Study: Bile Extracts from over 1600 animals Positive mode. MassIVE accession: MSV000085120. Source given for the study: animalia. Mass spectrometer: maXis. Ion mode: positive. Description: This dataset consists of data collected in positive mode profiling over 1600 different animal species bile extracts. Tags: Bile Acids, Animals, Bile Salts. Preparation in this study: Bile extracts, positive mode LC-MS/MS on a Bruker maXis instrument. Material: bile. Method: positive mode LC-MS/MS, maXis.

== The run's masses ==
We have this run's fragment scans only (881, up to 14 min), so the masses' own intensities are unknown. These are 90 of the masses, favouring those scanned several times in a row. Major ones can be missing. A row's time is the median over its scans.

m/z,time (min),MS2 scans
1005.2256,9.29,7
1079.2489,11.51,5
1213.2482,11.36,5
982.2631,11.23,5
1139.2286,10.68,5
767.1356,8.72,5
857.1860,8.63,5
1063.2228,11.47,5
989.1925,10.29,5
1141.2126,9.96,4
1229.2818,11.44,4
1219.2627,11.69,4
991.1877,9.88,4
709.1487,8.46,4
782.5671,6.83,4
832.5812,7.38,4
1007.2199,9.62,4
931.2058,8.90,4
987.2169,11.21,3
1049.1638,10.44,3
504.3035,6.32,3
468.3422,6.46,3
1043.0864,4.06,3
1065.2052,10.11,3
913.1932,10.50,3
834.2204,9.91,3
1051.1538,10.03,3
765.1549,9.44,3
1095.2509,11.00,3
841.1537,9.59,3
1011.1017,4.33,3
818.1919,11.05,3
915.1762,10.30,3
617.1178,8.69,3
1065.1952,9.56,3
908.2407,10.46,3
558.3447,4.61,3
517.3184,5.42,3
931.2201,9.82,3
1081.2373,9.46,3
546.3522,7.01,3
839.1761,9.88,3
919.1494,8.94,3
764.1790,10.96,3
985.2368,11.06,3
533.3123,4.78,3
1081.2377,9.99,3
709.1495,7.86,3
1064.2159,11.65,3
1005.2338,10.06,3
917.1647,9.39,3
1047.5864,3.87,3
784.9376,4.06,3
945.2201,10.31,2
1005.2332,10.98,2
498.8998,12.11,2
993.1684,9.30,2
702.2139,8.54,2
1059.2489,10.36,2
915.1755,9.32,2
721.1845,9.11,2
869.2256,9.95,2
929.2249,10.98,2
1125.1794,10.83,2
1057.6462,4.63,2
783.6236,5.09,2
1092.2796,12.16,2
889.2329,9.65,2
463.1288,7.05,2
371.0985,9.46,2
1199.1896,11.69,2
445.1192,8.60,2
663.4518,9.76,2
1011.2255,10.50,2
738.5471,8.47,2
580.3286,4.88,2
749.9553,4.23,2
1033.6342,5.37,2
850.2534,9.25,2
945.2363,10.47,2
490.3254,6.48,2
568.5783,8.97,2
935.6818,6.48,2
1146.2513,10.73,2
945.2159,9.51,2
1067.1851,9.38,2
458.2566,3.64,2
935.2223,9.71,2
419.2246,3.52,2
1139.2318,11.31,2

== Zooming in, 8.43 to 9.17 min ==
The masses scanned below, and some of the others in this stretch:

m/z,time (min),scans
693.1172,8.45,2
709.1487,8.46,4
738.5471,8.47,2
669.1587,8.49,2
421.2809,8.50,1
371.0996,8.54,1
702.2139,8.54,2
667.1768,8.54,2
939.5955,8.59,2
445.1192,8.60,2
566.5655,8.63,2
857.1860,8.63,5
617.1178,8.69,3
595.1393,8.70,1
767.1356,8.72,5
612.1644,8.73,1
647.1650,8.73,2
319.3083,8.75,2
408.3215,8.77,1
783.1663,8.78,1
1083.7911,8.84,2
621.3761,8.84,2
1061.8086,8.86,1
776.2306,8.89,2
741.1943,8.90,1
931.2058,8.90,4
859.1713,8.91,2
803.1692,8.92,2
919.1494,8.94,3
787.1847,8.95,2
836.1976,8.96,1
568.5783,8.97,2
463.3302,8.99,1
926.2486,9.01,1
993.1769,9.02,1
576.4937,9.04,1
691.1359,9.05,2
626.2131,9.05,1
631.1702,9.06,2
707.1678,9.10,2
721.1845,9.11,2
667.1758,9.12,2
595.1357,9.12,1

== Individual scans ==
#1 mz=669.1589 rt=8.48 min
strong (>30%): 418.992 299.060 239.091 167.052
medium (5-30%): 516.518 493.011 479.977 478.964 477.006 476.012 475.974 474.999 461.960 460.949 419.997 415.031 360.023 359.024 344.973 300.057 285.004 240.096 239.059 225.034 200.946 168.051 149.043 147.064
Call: Reads as siloxane background ion. Confidence 0.95.

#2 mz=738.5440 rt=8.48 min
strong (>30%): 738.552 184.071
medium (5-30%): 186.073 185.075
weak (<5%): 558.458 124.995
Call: Ion formula C42H77NO7P+; adduct and structure open. This scan alone may not settle the call.

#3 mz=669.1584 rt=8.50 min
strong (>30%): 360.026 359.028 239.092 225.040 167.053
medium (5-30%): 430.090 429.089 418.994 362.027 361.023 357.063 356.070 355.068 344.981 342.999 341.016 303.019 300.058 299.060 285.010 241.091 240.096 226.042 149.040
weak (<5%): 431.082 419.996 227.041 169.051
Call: Reads as siloxane background ion. This scan alone may not settle the call. Confidence 0.93.

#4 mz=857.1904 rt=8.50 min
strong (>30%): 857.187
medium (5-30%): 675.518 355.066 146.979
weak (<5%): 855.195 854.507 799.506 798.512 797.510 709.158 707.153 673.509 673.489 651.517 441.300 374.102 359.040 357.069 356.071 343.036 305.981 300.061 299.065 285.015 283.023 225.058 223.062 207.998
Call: Reads as siloxane background ion. This scan alone may not settle the call. Confidence 0.89.

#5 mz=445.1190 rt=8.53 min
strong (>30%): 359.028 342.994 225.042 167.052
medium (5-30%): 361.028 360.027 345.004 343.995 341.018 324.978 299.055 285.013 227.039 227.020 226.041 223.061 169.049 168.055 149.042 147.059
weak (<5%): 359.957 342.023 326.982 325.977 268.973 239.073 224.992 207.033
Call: Reads as siloxane background ion. Confidence 0.95.

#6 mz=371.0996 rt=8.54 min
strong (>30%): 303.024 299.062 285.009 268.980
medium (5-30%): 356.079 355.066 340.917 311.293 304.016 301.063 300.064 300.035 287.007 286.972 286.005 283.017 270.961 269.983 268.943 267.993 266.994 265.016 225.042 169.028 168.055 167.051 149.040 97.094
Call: Reads as siloxane background ion. Confidence 0.95.

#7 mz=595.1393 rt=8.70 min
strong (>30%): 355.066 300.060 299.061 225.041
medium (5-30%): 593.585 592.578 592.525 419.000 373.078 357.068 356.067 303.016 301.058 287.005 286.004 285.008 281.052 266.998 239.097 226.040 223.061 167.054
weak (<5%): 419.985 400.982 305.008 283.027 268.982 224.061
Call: Reads as siloxane background ion. Confidence 0.95.

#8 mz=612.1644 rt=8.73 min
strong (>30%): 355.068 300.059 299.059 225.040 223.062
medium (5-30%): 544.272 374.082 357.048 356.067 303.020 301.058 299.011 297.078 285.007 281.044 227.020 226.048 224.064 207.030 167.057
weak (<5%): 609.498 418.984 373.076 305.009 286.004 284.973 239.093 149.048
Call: Reads as siloxane background ion. Confidence 0.95.

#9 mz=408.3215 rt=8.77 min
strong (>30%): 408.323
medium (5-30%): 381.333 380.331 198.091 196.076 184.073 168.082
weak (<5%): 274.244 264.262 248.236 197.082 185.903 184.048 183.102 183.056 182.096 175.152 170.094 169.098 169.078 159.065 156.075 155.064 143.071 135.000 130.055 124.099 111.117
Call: Tentative composition C21H47NO4P+.

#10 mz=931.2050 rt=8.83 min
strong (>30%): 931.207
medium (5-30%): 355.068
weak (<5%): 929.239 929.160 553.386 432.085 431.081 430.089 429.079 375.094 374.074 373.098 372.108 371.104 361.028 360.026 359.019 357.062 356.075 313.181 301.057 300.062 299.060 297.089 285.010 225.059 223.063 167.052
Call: Reads as siloxane background ion. This scan alone may not settle the call. Confidence 0.93.

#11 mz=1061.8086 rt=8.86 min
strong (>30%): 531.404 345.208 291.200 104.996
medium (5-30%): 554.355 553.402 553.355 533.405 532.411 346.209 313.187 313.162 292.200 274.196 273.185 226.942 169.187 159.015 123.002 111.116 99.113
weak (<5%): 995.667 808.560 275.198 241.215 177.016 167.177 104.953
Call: Tentative composition C60H117O10S2+. Much of the strong signal is not assigned to this ion.

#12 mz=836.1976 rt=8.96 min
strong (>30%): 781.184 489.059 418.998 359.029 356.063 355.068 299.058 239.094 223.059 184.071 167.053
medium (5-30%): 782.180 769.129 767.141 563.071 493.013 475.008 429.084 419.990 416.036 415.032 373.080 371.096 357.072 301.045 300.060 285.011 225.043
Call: Reads as siloxane background ion. Confidence 0.95.

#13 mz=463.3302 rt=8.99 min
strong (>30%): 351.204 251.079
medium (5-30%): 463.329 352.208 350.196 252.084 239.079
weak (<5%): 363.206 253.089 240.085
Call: Tentatively 1,4-bis(octylamino)anthracene-9,10-dione, CCCCCCCCNc1ccc(NCCCCCCCC)c2c1C(=O)c1ccccc1C2=O or a related isomer (C30H42N2O2, [M+H]+). Confidence 0.52. Class: Anthracenes.
Annotated peaks: 463.329 = C30H43N2O2+ (precursor); 363.206 = C23H27N2O2+ (C7H16 lost); 351.204 = C22H27N2O2+ (C8H16 lost); 350.196 = C22H26N2O2+•; 251.079 = C15H11N2O2+; 239.079 = C14H11N2O2+
Chance of each structure for C30H42N2O2 [M+H]+: 26% 1,4-bis(octylamino)anthracene-9,10-dione, CCCCCCCCNc1ccc(NCCCCCCCC)c2c1C(=O)c1ccccc1C2=O; 26% 1,4-bis(2-ethylhexylamino)anthracene-9,10-dione, CCCCC(CC)CNc1ccc(NCC(CC)CCCC)c2c1C(=O)c1ccccc1C2=O; 48% none of these

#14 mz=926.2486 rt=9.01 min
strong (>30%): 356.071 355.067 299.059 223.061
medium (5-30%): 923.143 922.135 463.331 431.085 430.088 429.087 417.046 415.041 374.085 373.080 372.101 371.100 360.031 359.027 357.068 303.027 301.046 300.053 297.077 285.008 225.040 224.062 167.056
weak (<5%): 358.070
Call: Reads as siloxane background ion. Confidence 0.95.

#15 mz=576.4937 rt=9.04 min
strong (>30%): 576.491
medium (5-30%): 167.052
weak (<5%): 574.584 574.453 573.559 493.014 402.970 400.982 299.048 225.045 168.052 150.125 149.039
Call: Ion formula C34H67NNaO4+; adduct and structure open. Another ion of the same compound would help confirm this.

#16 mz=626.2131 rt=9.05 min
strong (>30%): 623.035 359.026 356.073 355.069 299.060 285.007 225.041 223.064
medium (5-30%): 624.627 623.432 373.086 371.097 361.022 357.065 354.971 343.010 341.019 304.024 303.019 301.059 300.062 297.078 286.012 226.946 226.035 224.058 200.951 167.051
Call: Reads as siloxane background ion. Confidence 0.95.

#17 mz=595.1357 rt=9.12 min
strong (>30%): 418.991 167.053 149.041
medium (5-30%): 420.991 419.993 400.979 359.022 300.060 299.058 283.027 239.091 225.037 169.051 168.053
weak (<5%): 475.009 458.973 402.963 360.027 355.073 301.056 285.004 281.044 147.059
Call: Reads as siloxane background ion. Confidence 0.95.

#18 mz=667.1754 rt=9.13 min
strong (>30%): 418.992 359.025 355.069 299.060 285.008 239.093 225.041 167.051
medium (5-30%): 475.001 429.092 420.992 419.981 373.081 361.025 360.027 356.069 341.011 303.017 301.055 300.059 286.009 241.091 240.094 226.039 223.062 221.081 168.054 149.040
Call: Reads as siloxane background ion. Confidence 0.95.

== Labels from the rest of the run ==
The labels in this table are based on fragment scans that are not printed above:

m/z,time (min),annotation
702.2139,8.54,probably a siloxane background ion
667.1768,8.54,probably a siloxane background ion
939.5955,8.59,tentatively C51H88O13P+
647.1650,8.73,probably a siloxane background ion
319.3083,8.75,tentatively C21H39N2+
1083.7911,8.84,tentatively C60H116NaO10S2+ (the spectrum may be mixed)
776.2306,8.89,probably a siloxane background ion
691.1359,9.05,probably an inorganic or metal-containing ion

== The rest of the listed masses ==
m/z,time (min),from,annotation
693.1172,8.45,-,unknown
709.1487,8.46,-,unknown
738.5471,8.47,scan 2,probably C42H77NO7P+
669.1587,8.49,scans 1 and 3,probably a siloxane background ion
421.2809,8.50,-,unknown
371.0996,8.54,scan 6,probably a siloxane background ion
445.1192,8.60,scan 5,probably a siloxane background ion
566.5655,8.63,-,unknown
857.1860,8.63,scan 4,probably a siloxane background ion
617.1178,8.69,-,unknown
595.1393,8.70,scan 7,probably a siloxane background ion
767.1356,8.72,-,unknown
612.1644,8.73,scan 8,probably a siloxane background ion
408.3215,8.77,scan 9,tentatively C21H47NO4P+
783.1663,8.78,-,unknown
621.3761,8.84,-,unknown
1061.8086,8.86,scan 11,tentatively C60H117O10S2+ (the spectrum may be mixed)
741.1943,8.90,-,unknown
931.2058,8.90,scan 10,probably a siloxane background ion
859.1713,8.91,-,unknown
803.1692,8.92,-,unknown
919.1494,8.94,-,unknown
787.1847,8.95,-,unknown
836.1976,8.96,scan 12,probably a siloxane background ion
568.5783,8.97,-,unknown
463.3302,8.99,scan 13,"tentatively 1,4-bis(octylamino)anthracene-9,10-dione or an isomer, C30H42N2O2 [M+H]+, usually a lab contaminant"
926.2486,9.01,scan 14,probably a siloxane background ion
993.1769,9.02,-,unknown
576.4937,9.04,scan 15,probably C34H67NNaO4+
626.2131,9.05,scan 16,probably a siloxane background ion
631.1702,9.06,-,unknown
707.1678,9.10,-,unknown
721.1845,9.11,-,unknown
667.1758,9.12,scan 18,probably a siloxane background ion
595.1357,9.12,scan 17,probably a siloxane background ion